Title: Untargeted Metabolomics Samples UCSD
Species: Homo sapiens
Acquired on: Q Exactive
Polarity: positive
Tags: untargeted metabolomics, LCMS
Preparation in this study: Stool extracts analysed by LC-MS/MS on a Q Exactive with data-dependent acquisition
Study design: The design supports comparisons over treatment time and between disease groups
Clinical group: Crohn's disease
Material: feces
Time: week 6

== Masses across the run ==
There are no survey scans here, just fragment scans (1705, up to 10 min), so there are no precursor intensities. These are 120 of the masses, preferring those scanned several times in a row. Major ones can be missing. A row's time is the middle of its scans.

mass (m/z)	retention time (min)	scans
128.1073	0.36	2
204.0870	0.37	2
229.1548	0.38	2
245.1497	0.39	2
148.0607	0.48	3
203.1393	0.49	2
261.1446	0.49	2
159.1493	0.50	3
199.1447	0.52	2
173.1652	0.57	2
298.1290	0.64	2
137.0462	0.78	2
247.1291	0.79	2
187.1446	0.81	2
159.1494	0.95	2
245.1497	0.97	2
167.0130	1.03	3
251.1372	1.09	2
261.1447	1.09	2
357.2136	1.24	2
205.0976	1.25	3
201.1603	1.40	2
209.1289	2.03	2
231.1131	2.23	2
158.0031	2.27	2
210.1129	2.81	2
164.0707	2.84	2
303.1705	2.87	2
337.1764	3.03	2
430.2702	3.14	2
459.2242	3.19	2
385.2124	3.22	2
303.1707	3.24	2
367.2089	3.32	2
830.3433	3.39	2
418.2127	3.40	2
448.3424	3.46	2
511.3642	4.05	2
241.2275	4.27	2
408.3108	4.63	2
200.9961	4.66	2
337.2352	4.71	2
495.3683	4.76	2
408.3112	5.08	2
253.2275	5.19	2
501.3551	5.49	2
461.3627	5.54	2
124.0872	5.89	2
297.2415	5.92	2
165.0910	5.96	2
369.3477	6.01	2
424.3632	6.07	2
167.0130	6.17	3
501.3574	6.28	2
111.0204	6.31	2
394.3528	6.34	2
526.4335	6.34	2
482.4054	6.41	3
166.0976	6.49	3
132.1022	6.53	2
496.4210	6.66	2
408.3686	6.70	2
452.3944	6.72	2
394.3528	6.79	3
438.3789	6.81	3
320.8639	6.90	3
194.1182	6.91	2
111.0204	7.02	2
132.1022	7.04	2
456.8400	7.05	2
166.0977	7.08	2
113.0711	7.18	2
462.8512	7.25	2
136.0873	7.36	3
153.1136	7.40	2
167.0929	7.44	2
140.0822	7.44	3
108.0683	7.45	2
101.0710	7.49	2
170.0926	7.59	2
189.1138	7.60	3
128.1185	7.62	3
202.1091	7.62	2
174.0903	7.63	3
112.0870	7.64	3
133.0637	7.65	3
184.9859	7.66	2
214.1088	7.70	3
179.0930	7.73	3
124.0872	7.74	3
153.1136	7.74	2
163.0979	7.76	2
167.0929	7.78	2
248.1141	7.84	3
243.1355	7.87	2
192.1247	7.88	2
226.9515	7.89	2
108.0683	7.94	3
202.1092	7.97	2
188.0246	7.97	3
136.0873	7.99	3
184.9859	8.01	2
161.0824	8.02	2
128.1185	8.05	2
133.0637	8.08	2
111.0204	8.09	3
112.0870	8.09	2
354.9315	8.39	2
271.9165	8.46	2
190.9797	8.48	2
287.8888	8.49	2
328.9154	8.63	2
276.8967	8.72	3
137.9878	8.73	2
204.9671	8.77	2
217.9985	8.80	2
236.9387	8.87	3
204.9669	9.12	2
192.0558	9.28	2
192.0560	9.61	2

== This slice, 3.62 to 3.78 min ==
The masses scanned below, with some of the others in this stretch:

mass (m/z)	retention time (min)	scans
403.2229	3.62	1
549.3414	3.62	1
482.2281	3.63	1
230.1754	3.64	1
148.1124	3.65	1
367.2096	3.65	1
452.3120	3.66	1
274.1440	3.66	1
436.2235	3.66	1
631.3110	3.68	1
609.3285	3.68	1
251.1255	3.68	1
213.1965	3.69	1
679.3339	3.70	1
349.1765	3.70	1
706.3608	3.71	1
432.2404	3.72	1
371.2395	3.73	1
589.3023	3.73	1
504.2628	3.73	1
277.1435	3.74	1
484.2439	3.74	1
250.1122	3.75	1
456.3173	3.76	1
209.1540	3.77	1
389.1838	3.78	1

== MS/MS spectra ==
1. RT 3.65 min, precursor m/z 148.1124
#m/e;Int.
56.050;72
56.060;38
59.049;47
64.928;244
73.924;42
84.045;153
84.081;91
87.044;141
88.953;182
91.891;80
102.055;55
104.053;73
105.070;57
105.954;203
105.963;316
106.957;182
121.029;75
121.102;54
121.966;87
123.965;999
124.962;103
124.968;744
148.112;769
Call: Ion formula probably C10H14N+. May be an in-source fragment. Much of the strong signal is not assigned to this ion.

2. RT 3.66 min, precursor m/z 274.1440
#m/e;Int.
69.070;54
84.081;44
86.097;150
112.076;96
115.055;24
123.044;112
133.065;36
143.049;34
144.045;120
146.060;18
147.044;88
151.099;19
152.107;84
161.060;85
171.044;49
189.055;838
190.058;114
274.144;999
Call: [M+H]+ of C16H19NO3; best candidate, uncertain: O=C(C=CC=Cc1ccc(O)c(O)c1)N1CCCCC1. Likely class: Piperidines.
Fragment ions:
  69.070 = C5H9+
  84.081 = C5H10N+
  86.097 = C5H12N+
  112.076 = C6H10NO+
  123.044 = C7H7O2+
  133.065 = C9H9O+
  143.049 = C10H7O+
  144.045 = C9H6NO+
  147.044 = C9H7O2+
  152.107 = C9H14NO+
  161.060 = C10H9O2+
  171.044 = C11H7O2+
  189.055 = C11H9O3+
  274.144 = precursor
Possible structures for C16H19NO3 [M+H]+ (probability):
  O=C(C=CC=Cc1ccc(O)c(O)c1)N1CCCCC1: 0.66
  none of these: 0.34

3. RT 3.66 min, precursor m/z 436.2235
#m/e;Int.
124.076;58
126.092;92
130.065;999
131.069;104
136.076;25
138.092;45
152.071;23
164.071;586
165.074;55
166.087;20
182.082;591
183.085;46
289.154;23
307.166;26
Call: Ion formula probably C25H30N3O4+.
Fragment ions:
  124.076 = C7H10NO+
  126.092 = C7H12NO+
  130.065 = C9H8N+
  138.092 = C8H12NO+
  164.071 = C9H10NO2+
  182.082 = C9H12NO3+

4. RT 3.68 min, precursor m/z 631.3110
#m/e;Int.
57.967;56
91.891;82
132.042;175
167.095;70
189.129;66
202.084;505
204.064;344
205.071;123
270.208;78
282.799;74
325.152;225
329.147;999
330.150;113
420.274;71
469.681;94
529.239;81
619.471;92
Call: Ion formula probably C33H44N4NaO7+.
Fragment ions:
  132.042 = C6H7NNaO+
  189.129 = C13H17O+
  202.084 = C10H13NNaO2+
  204.064 = C9H11NNaO3+
Possible structures for C33H44N4O7 [M+Na]+ (probability):
  CCC1=C(C)C(Cc2[nH]c(Cc3[nH]c(CC4NC(=O)C(C)=C4CCO)c(C)c3CCC(=O)O)c(CCC(=O)O)c2C)NC1=O: 0.25
  none of these: 0.75

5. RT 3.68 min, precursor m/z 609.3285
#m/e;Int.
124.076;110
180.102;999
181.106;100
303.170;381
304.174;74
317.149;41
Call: Ion formula probably C33H45N4O7+. Likely class: Tetrapyrroles and derivatives.
Fragment ions:
  124.076 = C7H10NO+
  180.102 = C10H14NO2+
  303.170 = C17H23N2O3+
  317.149 = C17H21N2O4+

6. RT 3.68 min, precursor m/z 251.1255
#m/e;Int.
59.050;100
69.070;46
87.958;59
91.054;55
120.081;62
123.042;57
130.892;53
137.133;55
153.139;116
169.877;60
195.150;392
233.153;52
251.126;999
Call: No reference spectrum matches. No formula scored well. Fragments with one fitting formula: 137.133 C10H17+, 120.081 C8H10N+, 69.070 C5H9+, 59.050 C3H7O+.

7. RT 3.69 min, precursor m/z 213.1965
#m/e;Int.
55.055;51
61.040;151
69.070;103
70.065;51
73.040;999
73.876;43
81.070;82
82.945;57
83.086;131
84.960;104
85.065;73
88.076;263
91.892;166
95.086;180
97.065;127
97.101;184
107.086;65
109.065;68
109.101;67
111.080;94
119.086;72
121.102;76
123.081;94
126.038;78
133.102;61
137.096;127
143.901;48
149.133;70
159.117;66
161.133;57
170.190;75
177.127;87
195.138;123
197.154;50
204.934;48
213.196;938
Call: Ion C12H25N2O+, likely [M+H]+ of C12H24N2O; structure open.
Fragment ions:
  55.055 = C4H7+
  69.070 = C5H9+
  70.065 = C4H8N+
  73.040 = C2H5N2O+
  81.070 = C6H9+
  83.086 = C6H11+
  85.065 = C5H9O+
  88.076 = C4H10NO+
  95.086 = C7H11+
  97.065 = C6H9O+
  97.101 = C7H13+
  107.086 = C8H11+
  109.065 = C7H9O+
  109.101 = C8H13+
  111.080 = C7H11O+
  121.102 = C9H13+
  149.133 = C11H17+
  170.190 = C11H24N+
  213.196 = precursor

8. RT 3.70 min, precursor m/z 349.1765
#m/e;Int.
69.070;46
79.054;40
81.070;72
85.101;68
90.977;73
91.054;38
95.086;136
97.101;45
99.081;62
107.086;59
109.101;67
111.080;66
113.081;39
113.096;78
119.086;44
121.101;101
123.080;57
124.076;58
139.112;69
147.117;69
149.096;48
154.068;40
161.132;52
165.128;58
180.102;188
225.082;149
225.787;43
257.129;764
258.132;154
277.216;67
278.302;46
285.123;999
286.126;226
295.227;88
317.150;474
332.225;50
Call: Ion formula probably C18H25N2O5+.
Fragment ions:
  69.070 = C5H9+
  79.054 = C6H7+
  81.070 = C6H9+
  85.101 = C6H13+
  95.086 = C7H11+
  97.101 = C7H13+
  99.081 = C6H11O+
  107.086 = C8H11+
  109.101 = C8H13+
  111.080 = C7H11O+
  113.096 = C7H13O+
  119.086 = C9H11+
  121.101 = C9H13+
  123.080 = C8H11O+
  124.076 = C7H10NO+
  139.112 = C9H15O+
  147.117 = C11H15+
  149.096 = C10H13O+
  161.132 = C12H17+
  165.128 = C11H17O+
  180.102 = C10H14NO2+
  257.129 = C15H17N2O2+
  285.123 = C16H17N2O3+
  317.150 = C17H21N2O4+

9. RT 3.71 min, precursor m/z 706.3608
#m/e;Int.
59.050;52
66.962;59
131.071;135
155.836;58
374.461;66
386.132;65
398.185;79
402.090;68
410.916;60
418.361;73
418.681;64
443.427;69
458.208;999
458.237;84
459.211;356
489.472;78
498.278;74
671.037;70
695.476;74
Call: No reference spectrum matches. No formula scored well. Fragments with one fitting formula: 131.071 C6H11O3+, 59.050 C3H7O+.

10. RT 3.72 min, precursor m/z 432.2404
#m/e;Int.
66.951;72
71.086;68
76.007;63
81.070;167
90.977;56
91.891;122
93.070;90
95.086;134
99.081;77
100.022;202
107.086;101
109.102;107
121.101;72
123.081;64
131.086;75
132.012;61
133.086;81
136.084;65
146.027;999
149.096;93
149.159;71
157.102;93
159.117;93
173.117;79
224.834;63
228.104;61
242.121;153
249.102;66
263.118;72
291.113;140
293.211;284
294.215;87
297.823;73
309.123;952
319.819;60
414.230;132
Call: Ion formula probably C21H38NO6S+. This scan alone may not settle the call.
Fragment ions:
  71.086 = C5H11+
  81.070 = C6H9+
  93.070 = C7H9+
  95.086 = C7H11+
  99.081 = C6H11O+
  100.022 = C4H6NS+
  107.086 = C8H11+
  109.102 = C8H13+
  121.101 = C9H13+
  123.081 = C8H11O+
  131.086 = C10H11+
  132.012 = C4H6NO2S+
  146.027 = C5H8NO2S+
  149.096 = C10H13O+
  157.102 = C12H13+
  159.117 = C12H15+
  173.117 = C9H17O3+
  242.121 = C12H20NO2S+
  293.211 = C18H29O3+
  414.230 = C21H36NO5S+

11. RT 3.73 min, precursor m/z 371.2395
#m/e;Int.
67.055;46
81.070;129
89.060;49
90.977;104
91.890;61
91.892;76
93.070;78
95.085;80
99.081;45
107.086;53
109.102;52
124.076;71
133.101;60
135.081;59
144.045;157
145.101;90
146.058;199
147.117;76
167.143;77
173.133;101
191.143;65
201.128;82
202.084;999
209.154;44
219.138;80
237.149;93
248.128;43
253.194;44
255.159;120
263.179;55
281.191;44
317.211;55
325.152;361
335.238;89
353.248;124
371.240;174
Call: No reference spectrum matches. No formula scored well. Fragments with one fitting formula: 173.133 C13H17+, 167.143 C11H19O+, 147.117 C11H15+, 145.101 C11H13+, 135.081 C9H11O+, 133.101 C10H13+, 124.076 C7H10NO+, 109.102 C8H13+, 107.086 C8H11+, 95.085 C7H11+, 93.070 C7H9+, 81.070 C6H9+.

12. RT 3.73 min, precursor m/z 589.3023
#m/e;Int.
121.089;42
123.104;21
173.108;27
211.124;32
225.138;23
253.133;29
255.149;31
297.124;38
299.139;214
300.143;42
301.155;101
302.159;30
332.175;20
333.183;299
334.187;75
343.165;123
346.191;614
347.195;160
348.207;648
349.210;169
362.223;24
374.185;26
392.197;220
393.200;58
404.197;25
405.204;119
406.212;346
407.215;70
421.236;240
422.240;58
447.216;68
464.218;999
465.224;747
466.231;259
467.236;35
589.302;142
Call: Ion C33H41N4O6+, likely [M+H]+ of C33H40N4O6; structure open. Likely class: Tetrapyrroles and derivatives.
Fragment ions:
  299.139 = C17H19N2O3+
  301.155 = C17H21N2O3+
  333.183 = C21H23N3O+•
  343.165 = C19H23N2O4+
  346.191 = C22H24N3O+
  348.207 = C22H26N3O+
  392.197 = C23H26N3O3+
  405.204 = C24H27N3O3+•
  406.212 = C24H28N3O3+
  421.236 = C25H31N3O3+•
  464.218 = C26H30N3O5+
  589.302 = precursor
Possible structures for C33H40N4O6 [M+H]+ (probability):
  CC=C1C(=CC2=NC(=Cc3[nH]c(CC4NC(=O)C(CC)=C4C)c(C)c3CCC(=O)O)C(CCC(=O)O)=C2C)NC(=O)C1C (in silico): 0.10
  none of these: 0.90

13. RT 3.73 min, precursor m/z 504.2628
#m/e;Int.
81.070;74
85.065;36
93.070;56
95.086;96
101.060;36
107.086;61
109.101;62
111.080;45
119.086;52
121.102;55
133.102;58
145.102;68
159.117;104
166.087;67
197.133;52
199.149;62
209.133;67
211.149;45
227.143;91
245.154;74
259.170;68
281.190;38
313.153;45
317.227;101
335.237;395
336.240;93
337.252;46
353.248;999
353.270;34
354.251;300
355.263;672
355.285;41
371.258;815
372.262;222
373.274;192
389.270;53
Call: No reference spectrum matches. No formula scored well. Fragments with one fitting formula: 166.087 C9H12NO2+, 159.117 C12H15+, 145.102 C11H13+, 133.102 C10H13+, 121.102 C9H13+, 119.086 C9H11+, 109.101 C8H13+, 107.086 C8H11+, 95.086 C7H11+, 93.070 C7H9+, 81.070 C6H9+.

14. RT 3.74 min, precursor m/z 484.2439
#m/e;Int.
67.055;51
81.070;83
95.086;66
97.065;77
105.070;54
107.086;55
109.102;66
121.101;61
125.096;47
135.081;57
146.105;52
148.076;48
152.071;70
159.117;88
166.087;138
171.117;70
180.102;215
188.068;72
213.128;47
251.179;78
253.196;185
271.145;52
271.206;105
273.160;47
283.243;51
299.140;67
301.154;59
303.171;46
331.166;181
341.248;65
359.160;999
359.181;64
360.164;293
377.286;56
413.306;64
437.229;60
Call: Ion C26H34N3O6+, likely [M+H]+ of C26H33N3O6; structure open. This scan alone may not settle the call.
Fragment ions:
  67.055 = C5H7+
  81.070 = C6H9+
  95.086 = C7H11+
  97.065 = C6H9O+
  105.070 = C8H9+
  107.086 = C8H11+
  109.102 = C8H13+
  121.101 = C9H13+
  125.096 = C8H13O+
  135.081 = C9H11O+
  148.076 = C9H10NO+
  152.071 = C8H10NO2+
  159.117 = C12H15+
  166.087 = C9H12NO2+
  171.117 = C13H15+
  180.102 = C10H14NO2+
  213.128 = C15H17O+
  251.179 = C19H23+
  253.196 = C19H25+
  271.145 = C16H19N2O2+
  271.206 = C19H27O+
  273.160 = C16H21N2O2+
  283.243 = C21H31+
  299.140 = C17H19N2O3+
  301.154 = C17H21N2O3+
  303.171 = C17H23N2O3+
  331.166 = C18H23N2O4+
  341.248 = C23H33O2+
  359.160 = C19H23N2O5+

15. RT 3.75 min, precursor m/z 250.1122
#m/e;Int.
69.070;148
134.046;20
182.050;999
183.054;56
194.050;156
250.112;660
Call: [M+H]+ of C11H15N5S; best candidate, uncertain: N-(3-methylbut-2-enyl)-2-methylsulfanyl-7H-purin-6-amine, CSc1nc(NCC=C(C)C)c2[nH]cnc2n1.
Fragment ions:
  69.070 = C5H9+
  182.050 = C6H8N5S+
  194.050 = C7H8N5S+
  250.112 = precursor
Possible structures for C11H15N5S [M+H]+ (probability):
  N-(3-methylbut-2-enyl)-2-methylsulfanyl-7H-purin-6-amine, CSc1nc(NCC=C(C)C)c2[nH]cnc2n1: 0.62
  none of these: 0.38

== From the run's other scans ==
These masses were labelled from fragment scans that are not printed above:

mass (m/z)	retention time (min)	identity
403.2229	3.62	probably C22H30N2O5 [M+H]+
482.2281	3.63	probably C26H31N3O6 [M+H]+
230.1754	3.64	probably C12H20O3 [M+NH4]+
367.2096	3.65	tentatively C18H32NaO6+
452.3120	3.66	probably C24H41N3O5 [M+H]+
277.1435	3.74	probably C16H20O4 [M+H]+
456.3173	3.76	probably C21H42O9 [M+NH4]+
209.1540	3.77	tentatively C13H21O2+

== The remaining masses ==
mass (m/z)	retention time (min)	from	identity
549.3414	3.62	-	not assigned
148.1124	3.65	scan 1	tentatively C10H14N+ (the spectrum may be mixed)
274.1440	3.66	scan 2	tentatively O=C(C=CC=Cc1ccc(O)c(O)c1)N1CCCCC1, C16H19NO3 [M+H]+
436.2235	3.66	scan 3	tentatively C25H30N3O4+
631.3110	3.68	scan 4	tentatively C33H44N4NaO7+
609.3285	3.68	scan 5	tentatively C33H45N4O7+
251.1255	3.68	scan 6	not assigned
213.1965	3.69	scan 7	probably C12H24N2O [M+H]+
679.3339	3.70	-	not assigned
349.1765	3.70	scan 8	tentatively C18H25N2O5+
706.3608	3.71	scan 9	not assigned
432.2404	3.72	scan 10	tentatively C21H38NO6S+
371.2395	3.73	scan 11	not assigned
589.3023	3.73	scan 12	probably C33H40N4O6 [M+H]+
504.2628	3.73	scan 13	not assigned
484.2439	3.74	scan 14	probably C26H33N3O6 [M+H]+
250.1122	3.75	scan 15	tentatively N-(3-methylbut-2-enyl)-2-methylsulfanyl-7H-purin-6-amine, C11H15N5S [M+H]+
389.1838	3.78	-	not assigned